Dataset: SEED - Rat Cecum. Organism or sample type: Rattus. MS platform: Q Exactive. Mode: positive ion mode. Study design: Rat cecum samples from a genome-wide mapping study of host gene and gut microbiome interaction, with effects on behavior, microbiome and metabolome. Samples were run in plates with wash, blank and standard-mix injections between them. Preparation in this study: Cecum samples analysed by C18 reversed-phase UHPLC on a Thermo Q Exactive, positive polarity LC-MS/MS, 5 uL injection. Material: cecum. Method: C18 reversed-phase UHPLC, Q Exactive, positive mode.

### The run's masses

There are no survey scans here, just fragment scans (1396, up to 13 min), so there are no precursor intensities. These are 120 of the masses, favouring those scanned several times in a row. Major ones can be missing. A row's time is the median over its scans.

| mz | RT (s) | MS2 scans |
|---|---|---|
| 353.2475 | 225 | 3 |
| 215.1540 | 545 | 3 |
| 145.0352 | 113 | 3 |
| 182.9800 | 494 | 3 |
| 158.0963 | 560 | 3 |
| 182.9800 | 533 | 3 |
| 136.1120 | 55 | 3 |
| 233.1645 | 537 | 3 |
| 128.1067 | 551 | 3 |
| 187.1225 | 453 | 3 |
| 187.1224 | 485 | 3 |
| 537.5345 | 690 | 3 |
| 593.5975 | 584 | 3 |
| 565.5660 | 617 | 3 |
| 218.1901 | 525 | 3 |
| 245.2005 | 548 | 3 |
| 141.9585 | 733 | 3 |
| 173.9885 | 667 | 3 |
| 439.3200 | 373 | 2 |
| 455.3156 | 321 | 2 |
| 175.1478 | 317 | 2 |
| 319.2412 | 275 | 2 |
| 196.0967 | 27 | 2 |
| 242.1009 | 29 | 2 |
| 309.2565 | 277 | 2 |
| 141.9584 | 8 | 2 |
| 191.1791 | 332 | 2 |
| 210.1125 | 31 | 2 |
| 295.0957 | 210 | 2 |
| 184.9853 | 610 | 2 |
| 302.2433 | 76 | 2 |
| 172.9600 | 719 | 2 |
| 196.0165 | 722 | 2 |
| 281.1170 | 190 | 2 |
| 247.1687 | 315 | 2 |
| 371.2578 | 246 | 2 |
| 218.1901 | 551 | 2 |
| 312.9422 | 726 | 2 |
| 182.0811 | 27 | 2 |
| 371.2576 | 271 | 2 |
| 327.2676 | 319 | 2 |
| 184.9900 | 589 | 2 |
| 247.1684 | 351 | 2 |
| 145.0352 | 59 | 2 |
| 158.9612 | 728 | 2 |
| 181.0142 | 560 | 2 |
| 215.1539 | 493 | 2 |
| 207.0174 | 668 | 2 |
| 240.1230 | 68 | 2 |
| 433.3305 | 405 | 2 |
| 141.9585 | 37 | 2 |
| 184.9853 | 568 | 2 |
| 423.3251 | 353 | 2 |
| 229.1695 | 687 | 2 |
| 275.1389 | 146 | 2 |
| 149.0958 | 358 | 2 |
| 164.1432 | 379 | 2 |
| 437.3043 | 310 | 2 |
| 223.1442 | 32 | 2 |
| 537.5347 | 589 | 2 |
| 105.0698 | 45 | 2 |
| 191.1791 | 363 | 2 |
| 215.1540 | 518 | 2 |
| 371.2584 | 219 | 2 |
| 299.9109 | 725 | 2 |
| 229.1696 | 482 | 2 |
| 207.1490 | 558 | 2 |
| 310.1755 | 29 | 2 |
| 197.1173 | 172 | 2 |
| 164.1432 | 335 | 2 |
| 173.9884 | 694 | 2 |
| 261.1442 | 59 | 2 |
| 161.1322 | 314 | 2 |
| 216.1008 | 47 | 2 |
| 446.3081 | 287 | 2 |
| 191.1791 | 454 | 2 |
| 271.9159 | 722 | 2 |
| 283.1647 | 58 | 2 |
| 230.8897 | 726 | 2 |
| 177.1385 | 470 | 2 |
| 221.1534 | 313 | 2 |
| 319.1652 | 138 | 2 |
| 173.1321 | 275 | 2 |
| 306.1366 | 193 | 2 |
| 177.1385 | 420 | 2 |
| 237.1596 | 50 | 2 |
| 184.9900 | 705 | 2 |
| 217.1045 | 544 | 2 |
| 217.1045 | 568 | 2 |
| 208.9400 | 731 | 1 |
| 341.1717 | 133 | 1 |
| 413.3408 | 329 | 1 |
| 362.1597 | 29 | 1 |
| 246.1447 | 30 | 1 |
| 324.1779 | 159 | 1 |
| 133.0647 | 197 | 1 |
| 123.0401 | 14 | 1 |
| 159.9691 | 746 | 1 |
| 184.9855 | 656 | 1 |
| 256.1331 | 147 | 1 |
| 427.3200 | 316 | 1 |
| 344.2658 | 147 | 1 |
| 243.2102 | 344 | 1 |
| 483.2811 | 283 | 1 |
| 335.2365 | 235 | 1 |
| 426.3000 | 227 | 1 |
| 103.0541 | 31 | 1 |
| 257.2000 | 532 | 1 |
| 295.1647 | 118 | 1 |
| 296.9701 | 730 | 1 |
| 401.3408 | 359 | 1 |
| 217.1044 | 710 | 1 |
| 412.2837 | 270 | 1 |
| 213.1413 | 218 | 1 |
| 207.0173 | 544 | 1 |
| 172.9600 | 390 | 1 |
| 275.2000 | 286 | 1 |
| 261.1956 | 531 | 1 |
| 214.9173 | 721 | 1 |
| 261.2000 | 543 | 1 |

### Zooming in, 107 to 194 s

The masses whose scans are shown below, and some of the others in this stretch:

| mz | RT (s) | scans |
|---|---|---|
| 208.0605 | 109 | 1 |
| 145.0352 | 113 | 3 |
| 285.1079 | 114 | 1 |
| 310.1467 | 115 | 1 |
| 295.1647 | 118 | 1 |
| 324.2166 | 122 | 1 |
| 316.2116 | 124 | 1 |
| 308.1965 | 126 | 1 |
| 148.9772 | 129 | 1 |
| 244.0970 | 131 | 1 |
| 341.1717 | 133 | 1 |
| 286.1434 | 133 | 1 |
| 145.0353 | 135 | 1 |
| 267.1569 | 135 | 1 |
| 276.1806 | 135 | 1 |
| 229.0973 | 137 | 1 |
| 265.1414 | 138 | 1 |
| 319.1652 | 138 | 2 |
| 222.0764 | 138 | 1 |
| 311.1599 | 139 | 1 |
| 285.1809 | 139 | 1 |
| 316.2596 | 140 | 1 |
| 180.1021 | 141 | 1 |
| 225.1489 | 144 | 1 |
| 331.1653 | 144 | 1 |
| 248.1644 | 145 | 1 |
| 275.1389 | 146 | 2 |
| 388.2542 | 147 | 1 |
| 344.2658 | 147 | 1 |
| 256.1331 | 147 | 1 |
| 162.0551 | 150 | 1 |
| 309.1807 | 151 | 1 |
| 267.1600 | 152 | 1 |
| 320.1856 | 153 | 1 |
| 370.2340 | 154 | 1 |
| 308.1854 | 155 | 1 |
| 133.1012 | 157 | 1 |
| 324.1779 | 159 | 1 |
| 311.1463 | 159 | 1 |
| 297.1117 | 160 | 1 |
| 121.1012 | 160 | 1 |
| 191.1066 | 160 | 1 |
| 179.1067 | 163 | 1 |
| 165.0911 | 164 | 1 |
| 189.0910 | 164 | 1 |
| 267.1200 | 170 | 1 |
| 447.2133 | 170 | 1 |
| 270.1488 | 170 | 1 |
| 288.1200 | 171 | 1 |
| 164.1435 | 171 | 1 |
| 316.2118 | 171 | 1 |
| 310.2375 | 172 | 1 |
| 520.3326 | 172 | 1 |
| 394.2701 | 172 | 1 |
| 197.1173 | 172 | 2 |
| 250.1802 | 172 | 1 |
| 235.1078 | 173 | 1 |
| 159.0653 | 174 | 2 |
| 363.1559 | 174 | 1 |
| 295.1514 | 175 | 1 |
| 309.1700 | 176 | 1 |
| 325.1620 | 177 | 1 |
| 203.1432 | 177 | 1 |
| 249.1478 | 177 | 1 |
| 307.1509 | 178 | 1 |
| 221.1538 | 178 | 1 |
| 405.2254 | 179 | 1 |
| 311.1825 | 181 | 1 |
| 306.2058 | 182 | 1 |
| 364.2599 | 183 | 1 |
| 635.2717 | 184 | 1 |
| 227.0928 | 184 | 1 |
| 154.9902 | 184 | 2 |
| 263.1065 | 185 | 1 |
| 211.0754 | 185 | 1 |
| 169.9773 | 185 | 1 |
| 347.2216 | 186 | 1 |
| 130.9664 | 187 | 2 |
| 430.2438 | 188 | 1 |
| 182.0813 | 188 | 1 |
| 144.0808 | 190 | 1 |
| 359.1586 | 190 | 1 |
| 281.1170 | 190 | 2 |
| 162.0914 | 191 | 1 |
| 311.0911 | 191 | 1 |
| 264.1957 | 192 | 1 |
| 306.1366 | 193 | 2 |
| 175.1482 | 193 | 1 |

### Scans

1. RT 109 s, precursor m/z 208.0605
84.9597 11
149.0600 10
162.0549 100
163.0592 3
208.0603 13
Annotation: Ion C10H10NO4+, likely [M+H]+ of C10H9NO4; structure open.
Peaks: 208.0603: C10H10NO4+ (precursor); 162.0549: C9H8NO2+ loss of CH2O2; 149.0600: C9H9O2+ loss of CHNO2

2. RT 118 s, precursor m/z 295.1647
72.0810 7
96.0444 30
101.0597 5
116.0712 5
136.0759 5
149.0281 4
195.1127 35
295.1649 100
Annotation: Composition C15H23N2O4+; not identified further.
Peaks: 295.1649: C15H23N2O4+ (precursor); 195.1127: C10H15N2O2+ loss of C5H8O2; 136.0759: C8H10NO+ loss of C7H13NO3; 116.0712: C5H10NO2+ loss of C10H13NO2; 101.0597: C5H9O2+ loss of C10H14N2O2; 96.0444: C5H6NO+ loss of C10H17NO3; 72.0810: C4H10N+

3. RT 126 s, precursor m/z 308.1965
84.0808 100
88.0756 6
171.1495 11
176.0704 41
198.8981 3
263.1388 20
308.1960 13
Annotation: Composition C16H26N3O3+; not identified further.
Peaks: 308.1960: C16H26N3O3+ (precursor); 263.1388: C14H19N2O3+ loss of C2H7N; 176.0704: C10H10NO2+ loss of C6H16N2O; 171.1495: C9H19N2O+ loss of C7H7NO2; 88.0756: C4H10NO+; 84.0808: C5H10N+

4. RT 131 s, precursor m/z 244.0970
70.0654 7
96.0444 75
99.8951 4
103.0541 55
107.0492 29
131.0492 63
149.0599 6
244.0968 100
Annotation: Composition C14H14NO3+; not identified further.
Peaks: 244.0968: C14H14NO3+ (precursor); 149.0599: C9H9O2+ loss of C5H5NO; 131.0492: C9H7O+ loss of C5H7NO2; 107.0492: C7H7O+ loss of C7H7NO2; 103.0541: C8H7+ loss of C6H7NO3; 96.0444: C5H6NO+ loss of C9H8O2; 70.0654: C4H8N+ loss of C10H6O3

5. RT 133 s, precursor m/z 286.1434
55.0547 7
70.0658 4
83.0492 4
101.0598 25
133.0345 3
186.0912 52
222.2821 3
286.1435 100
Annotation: Composition C17H20NO3+; not identified further.
Peaks: 286.1435: C17H20NO3+ (precursor); 186.0912: C12H12NO+ loss of C5H8O2; 101.0598: C5H9O2+ loss of C12H11NO; 83.0492: C5H7O+; 70.0658: C4H8N+; 55.0547: C4H7+

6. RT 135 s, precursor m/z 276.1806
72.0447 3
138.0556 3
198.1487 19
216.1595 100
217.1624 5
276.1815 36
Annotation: Ion C13H26NO5+, likely [M+H]+ of C13H25NO5; structure open.
Peaks: 276.1815: C13H26NO5+ (precursor); 216.1595: C11H22NO3+ loss of C2H4O2; 198.1487: C11H20NO2+ loss of C2H6O3

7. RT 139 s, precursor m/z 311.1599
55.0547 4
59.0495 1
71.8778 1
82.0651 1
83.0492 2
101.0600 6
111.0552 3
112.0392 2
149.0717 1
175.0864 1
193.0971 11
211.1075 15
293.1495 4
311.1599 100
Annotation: Best ion formula, uncertain: C15H23N2O5+.
Possible structures for C15H22N2O5 [M+H]+ (probability): 5-[[3-(4-carboxybutoxy)-2-pyridinyl]amino]pentanoic acid, O=C(O)CCCCNc1ncccc1OCCCCC(=O)O: 31%; O=C(O)CCCCN(CCCCC(=O)O)c1ncccc1O (in silico): 3%; other: 66%
Peaks: 311.1599: C15H23N2O5+ (precursor); 293.1495: C15H21N2O4+ loss of H2O; 211.1075: C10H15N2O3+ loss of C5H8O2; 193.0971: C10H13N2O2+ loss of C5H10O3; 175.0864: C10H11N2O+ loss of C5H12O4; 149.0717: C8H9N2O+ loss of C7H14O4; 112.0392: C5H6NO2+ loss of C10H17NO3; 111.0552: C5H7N2O+; 101.0600: C5H9O2+; 83.0492: C5H7O+; 82.0651: C5H8N+; 59.0495: C3H7O+; 55.0547: C4H7+

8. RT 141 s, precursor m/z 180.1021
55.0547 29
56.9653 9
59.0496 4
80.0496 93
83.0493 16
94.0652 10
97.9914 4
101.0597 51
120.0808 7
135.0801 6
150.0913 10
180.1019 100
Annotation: Composition C10H14NO2+; not identified further.
Possible structures for C10H14NO2 [M]+ (probability): carboxybutylpyridinium, O=C(O)CCCC[n+]1ccccc1: 29%; other: 71%
Peaks: 180.1019: C10H14NO2+ (precursor); 150.0913: C9H12NO+ loss of CH2O; 135.0801: C9H11O+ loss of CH3NO; 120.0808: C8H10N+ loss of C2H4O2; 101.0597: C5H9O2+ loss of C5H5N; 94.0652: C6H8N+ loss of C4H6O2; 83.0493: C5H7O+ loss of C5H7NO; 80.0496: C5H6N+ loss of C5H8O2; 59.0496: C3H7O+ loss of C7H7NO; 55.0547: C4H7+ loss of C6H7NO2

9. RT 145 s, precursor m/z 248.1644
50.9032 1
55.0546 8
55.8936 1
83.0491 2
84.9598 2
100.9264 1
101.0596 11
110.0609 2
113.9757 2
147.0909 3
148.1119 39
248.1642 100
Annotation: Composition C15H22NO2+; not identified further.
Peaks: 248.1642: C15H22NO2+ (precursor); 148.1119: C10H14N+ loss of C5H8O2; 101.0596: C5H9O2+ loss of C10H13N; 83.0491: C5H7O+ loss of C10H15NO; 55.0546: C4H7+ loss of C11H15NO2

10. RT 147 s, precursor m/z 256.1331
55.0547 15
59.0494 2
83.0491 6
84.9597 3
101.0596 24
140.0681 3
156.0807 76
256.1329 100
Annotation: Ion C16H18NO2+, likely [M]+ of C16H18NO2; structure open.
Possible structures for C16H18NO2 [M]+ (probability): O=C(O)CCCC[n+]1ccc(-c2ccccc2)cc1 (in silico): 18%; O=C(O)CCCC[n+]1cccc(-c2ccccc2)c1 (in silico): 3%; other: 79%
Peaks: 256.1329: C16H18NO2+ (precursor); 156.0807: C11H10N+ loss of C5H8O2; 101.0596: C5H9O2+ loss of C11H9N; 83.0491: C5H7O+ loss of C11H11NO; 55.0547: C4H7+

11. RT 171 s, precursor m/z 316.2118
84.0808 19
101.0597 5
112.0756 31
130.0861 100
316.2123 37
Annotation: Ion C16H30NO5+, likely [M+H]+ of C16H29NO5; structure open.
Peaks: 316.2123: C16H30NO5+ (precursor); 130.0861: C6H12NO2+ loss of C10H18O3; 112.0756: C6H10NO+; 101.0597: C5H9O2+; 84.0808: C5H10N+

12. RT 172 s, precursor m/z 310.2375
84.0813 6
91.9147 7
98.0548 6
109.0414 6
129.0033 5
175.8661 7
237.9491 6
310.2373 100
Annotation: Best ion formula, uncertain: C18H32NO3+. A better scan would help confirm this.

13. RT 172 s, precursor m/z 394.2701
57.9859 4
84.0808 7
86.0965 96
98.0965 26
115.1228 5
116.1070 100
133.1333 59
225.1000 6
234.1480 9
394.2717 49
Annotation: Small ions: 133.1333 C6H17N2O+, 116.1070 C6H14NO+, 98.0965 C6H12N+, 86.0965 C5H12N+, 84.0808 C5H10N+. Tentative formulas, best first: C21H36N3O4+ 0.48. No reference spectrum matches.

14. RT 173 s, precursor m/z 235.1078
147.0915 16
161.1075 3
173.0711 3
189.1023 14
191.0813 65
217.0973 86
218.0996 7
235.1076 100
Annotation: [M+H]+ of C12H14N2O3; best candidate, uncertain: 4-(2-hydroxyethyl)-6,7-dimethyl-1H-quinoxaline-2,3-dione, Cc1cc2[nH]c(=O)c(=O)n(CCO)c2cc1C.
Possible structures for C12H14N2O3 [M+H]+ (probability): 4-(2-hydroxyethyl)-6,7-dimethyl-1H-quinoxaline-2,3-dione, Cc1cc2[nH]c(=O)c(=O)n(CCO)c2cc1C: 56%; other: 44%
Peaks: 235.1076: C12H15N2O3+ (precursor); 217.0973: C12H13N2O2+ loss of H2O; 191.0813: C10H11N2O2+ loss of C2H4O; 189.1023: C11H13N2O+ loss of CH2O2; 147.0915: C9H11N2+ loss of C3H4O3

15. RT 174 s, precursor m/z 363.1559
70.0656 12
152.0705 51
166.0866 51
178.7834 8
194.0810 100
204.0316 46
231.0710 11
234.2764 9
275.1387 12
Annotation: Best ion formula, uncertain: C18H23N2O6+.
Peaks: 275.1387: C15H19N2O3+ loss of C3H4O3; 194.0810: C10H12NO3+ loss of C8H11NO3; 166.0866: C9H12NO2+ loss of C9H11NO4; 152.0705: C8H10NO2+; 70.0656: C4H8N+

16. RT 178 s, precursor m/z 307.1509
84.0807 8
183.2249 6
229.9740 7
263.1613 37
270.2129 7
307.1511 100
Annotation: Neutral losses: CO2 to 263.1613. Small ions: 84.0807 C5H10N+. No formula scored well. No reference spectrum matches.

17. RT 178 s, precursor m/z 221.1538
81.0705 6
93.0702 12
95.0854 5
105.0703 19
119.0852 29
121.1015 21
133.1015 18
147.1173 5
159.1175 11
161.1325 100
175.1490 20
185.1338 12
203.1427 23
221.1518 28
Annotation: Ion C14H21O2+, likely [M+H]+ of C14H20O2; structure open.
Peaks: 221.1518: C14H21O2+ (precursor); 203.1427: C14H19O+ loss of H2O; 161.1325: C12H17+ loss of C2H4O2; 159.1175: C12H15+ loss of C2H6O2; 147.1173: C11H15+ loss of C3H6O2; 133.1015: C10H13+ loss of C4H8O2; 121.1015: C9H13+ loss of C5H8O2; 119.0852: C9H11+ loss of C5H10O2; 105.0703: C8H9+ loss of C6H12O2; 95.0854: C7H11+ loss of C7H10O2; 93.0702: C7H9+ loss of C7H12O2; 81.0705: C6H9+ loss of C8H12O2

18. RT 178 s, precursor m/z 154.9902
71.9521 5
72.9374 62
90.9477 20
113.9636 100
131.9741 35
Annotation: Likely inorganic or metal-containing ion.

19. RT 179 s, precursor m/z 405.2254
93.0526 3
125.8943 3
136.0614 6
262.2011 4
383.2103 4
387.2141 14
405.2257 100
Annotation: Composition C21H34NaO6+; not identified further. A better scan would help confirm this.

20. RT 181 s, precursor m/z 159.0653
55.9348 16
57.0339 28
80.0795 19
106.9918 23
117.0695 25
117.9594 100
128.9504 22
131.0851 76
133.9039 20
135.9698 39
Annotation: Best ion formula, uncertain: C7H11O4+. A better scan would help confirm this.

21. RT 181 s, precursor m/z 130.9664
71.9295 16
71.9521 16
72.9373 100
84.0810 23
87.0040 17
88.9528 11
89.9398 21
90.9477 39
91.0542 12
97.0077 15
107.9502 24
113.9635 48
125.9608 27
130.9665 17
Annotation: Likely inorganic or metal-containing ion.

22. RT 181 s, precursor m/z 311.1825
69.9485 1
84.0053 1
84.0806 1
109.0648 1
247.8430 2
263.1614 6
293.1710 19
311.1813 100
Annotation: Best ion formula, uncertain: C15H28NaO5+.
Peaks: 311.1813: C15H28NaO5+ (precursor); 293.1710: C15H26NaO4+ loss of H2O; 263.1614: C14H24NaO3+ loss of CH4O2; 109.0648: C7H9O+

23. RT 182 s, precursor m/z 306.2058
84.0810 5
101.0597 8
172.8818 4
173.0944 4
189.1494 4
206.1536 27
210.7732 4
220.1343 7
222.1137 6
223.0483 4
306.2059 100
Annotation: Ion C18H28NO3+, likely [M+H]+ of C18H27NO3; structure open.
Possible structures for C18H27NO3 [M+H]+ (probability): CC(C)(C)OC(=O)N1CCCCC1C12CCC=C1C=CCO2: 9%; CC(C)(C)OC(=O)N1CCCCC1C12CCC=CC1=CCO2: 6%; other: 85%
Peaks: 306.2059: C18H28NO3+ (precursor); 206.1536: C13H20NO+ loss of C5H8O2; 101.0597: C5H9O2+; 84.0810: C5H10N+

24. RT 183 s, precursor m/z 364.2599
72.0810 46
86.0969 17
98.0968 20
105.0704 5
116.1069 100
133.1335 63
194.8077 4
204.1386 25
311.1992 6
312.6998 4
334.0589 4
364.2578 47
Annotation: Ion C20H34N3O3+, likely [M+H]+ of C20H33N3O3; structure open.
Peaks: 364.2578: C20H34N3O3+ (precursor); 204.1386: C13H18NO+ loss of C7H16N2O2; 133.1335: C6H17N2O+; 116.1069: C6H14NO+; 105.0704: C8H9+; 98.0968: C6H12N+; 86.0969: C5H12N+; 72.0810: C4H10N+

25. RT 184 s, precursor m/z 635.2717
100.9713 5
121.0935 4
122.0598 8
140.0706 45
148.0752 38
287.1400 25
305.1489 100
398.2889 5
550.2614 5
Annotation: Small ions: 140.0706 C7H10NO2+, 122.0598 C7H8NO+. No formula scored well. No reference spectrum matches.

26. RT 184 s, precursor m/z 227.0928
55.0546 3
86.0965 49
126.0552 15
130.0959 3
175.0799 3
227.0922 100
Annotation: Small ions: 86.0965 C5H12N+, 55.0546 C4H7+. No formula scored well. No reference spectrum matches.

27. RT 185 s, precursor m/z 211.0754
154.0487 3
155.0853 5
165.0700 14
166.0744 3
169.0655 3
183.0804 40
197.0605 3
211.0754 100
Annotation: Composition C14H11O2+; not identified further.
Peaks: 211.0754: C14H11O2+ (precursor); 183.0804: C13H11O+ loss of CO; 169.0655: C12H9O+ loss of C2H2O; 165.0700: C13H9+ loss of CH2O2; 155.0853: C12H11+ loss of C2O2

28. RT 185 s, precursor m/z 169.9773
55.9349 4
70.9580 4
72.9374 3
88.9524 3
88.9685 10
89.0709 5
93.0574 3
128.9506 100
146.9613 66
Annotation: Likely inorganic or metal-containing ion.

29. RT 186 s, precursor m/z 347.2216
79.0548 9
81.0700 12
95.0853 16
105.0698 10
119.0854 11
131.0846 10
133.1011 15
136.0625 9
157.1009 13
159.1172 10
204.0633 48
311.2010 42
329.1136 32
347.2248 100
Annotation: Neutral losses: 2 H2O to 311.2010. Small ions: 159.1172 C12H15+, 157.1009 C12H13+, 133.1011 C10H13+, 119.0854 C9H11+, 105.0698 C8H9+, 95.0853 C7H11+, 81.0700 C6H9+, 79.0548 C6H7+. No formula scored well. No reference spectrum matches.

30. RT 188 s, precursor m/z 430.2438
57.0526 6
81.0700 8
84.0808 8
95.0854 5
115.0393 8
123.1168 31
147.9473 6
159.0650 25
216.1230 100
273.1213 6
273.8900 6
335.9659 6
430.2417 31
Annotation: Likely COC(=O)CCC(=O)OCCN1C(C)(C)CC(OC(=O)CCC(=O)OC)CC1(C)C (C21H35NO8, [M+H]+).
Possible structures for C21H35NO8 [M+H]+ (probability): COC(=O)CCC(=O)OCCN1C(C)(C)CC(OC(=O)CCC(=O)OC)CC1(C)C: 75%; other: 25%
Peaks: 430.2417: C21H36NO8+ (precursor); 216.1230: C10H18NO4+; 159.0650: C7H11O4+ (piece *CCOC(=O)CCC(=O)OC); 123.1168: C9H15+; 115.0393: C5H7O3+ (piece *C(=O)CCC(=O)OC); 95.0854: C7H11+; 84.0808: C5H10N+ tetrahydropyridinium (piperidine type); 81.0700: C6H9+

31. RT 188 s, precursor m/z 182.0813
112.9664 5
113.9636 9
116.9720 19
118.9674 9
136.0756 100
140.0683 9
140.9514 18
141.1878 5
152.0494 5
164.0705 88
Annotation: Ion C9H12NO3+, likely [M+H]+ of C9H11NO3; structure open.
Possible structures for C9H11NO3 [M+H]+ (probability): Tyrosine, NC(Cc1ccc(O)cc1)C(=O)O: 13%; other: 87%
Peaks: 164.0705: C9H10NO2+ loss of H2O; 136.0756: C8H10NO+ loss of CH2O2

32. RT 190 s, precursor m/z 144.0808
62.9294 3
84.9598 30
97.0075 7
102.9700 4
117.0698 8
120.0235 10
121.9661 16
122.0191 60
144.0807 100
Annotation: Best ion formula, uncertain: C10H10N+. Another ion of the same compound would help confirm this. Much of the strong signal is not assigned to this ion.

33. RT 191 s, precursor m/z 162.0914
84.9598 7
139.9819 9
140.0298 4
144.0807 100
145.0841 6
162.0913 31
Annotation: Likely Indole-3-ethanol, OCCc1c[nH]c2ccccc12 (C10H11NO, [M+H]+).
Possible structures for C10H11NO [M+H]+ (probability): Indole-3-ethanol, OCCc1c[nH]c2ccccc12: 73%; other: 27%
Peaks: 162.0913: C10H12NO+ (precursor); 144.0807: C10H10N+ loss of H2O

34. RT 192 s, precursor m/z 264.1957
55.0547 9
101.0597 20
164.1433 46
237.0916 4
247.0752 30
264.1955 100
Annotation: Best ion formula, uncertain: C16H26NO2+.
Peaks: 264.1955: C16H26NO2+ (precursor); 164.1433: C11H18N+ loss of C5H8O2; 101.0597: C5H9O2+ loss of C11H17N; 55.0547: C4H7+

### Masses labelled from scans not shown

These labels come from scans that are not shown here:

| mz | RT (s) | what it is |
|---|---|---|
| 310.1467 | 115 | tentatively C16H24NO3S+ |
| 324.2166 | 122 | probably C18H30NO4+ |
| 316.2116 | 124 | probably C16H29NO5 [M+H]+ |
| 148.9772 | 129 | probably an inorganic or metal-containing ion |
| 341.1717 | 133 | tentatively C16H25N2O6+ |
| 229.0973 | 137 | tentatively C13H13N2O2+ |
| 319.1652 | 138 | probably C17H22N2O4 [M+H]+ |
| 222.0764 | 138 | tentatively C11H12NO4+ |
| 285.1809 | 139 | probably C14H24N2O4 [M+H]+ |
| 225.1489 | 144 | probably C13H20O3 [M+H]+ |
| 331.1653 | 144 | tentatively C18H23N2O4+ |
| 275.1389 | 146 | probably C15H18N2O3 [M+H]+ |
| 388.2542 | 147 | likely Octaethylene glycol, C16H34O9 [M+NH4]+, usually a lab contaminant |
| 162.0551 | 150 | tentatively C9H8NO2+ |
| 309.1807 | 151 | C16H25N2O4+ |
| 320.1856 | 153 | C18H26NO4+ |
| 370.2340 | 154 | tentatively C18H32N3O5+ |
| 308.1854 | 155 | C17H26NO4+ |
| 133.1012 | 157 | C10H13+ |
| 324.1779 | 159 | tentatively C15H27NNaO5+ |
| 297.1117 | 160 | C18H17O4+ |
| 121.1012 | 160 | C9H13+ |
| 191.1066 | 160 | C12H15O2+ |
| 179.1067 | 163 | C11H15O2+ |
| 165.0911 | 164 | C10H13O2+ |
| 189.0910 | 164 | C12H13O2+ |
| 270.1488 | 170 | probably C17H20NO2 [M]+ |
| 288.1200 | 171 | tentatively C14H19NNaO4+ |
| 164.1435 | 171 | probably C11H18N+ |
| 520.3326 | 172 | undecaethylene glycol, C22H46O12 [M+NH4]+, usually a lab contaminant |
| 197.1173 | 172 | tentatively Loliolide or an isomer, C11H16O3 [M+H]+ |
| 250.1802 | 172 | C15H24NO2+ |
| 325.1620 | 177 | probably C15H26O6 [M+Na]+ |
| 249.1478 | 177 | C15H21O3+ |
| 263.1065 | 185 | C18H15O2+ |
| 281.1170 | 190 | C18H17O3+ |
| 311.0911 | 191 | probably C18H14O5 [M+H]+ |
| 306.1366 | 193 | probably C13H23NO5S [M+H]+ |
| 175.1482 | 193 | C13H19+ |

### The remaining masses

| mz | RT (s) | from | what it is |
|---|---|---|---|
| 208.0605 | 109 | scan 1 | probably C10H9NO4 [M+H]+ |
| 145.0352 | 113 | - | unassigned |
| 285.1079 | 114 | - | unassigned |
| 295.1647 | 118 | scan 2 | C15H23N2O4+ |
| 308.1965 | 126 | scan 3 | C16H26N3O3+ |
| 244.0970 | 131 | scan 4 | C14H14NO3+ |
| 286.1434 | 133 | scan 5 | C17H20NO3+ |
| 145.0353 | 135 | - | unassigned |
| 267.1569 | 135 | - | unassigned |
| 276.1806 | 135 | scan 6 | probably C13H25NO5 [M+H]+ |
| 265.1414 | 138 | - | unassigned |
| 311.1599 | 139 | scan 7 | tentatively C15H23N2O5+ |
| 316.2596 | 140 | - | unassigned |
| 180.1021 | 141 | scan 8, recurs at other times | C10H14NO2+ (perhaps background, or a peak's tail) |
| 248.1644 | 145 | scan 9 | C15H22NO2+ |
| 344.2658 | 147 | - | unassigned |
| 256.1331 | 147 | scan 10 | probably C16H18NO2 [M]+ |
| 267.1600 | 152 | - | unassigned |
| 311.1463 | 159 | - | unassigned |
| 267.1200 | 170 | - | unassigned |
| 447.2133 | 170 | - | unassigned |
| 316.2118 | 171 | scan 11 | probably C16H29NO5 [M+H]+ |
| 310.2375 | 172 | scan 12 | tentatively C18H32NO3+ |
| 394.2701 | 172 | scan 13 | unassigned |
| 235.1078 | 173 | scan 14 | tentatively 4-(2-hydroxyethyl)-6,7-dimethyl-1H-quinoxaline-2,3-dione, C12H14N2O3 [M+H]+ |
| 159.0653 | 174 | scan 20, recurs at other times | tentatively C7H11O4+ (perhaps background, or a peak's tail) |
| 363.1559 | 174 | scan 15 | tentatively C18H23N2O6+ |
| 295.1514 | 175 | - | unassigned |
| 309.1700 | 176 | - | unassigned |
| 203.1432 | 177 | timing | probably [M+H-H2O]+ of the molecule that gives 221.1538 (C14H20O2) |
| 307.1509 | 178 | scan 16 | unassigned |
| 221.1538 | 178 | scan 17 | probably C14H20O2 [M+H]+ |
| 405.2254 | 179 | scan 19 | probably C21H34NaO6+ |
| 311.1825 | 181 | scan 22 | tentatively C15H28NaO5+ |
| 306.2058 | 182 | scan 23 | probably C18H27NO3 [M+H]+ |
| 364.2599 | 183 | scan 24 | probably C20H33N3O3 [M+H]+ |
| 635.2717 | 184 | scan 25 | unassigned |
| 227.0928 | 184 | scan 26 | unassigned |
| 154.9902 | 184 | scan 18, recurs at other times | probably an inorganic or metal-containing ion (perhaps background, or a peak's tail) |
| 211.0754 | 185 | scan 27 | C14H11O2+ |
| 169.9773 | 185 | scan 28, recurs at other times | probably an inorganic or metal-containing ion (perhaps background, or a peak's tail) |
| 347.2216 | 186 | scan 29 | unassigned |
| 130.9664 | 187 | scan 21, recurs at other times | probably an inorganic or metal-containing ion (perhaps background, or a peak's tail) |
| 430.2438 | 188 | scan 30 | likely COC(=O)CCC(=O)OCCN1C(C)(C)CC(OC(=O)CCC(=O)OC)CC1(C)C, C21H35NO8 [M+H]+, usually a lab contaminant |
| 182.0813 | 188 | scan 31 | probably C9H11NO3 [M+H]+ |
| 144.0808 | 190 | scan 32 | tentatively C10H10N+ (the spectrum may be mixed) |
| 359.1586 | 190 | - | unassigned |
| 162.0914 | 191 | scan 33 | likely Indole-3-ethanol, C10H11NO [M+H]+ |
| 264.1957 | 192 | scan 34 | tentatively C16H26NO2+ |

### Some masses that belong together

- At 178 s, 2 masses probably come from one molecule, C14H20O2: 221.1538 [M+H]+ and 203.1432 [M+H-H2O]+.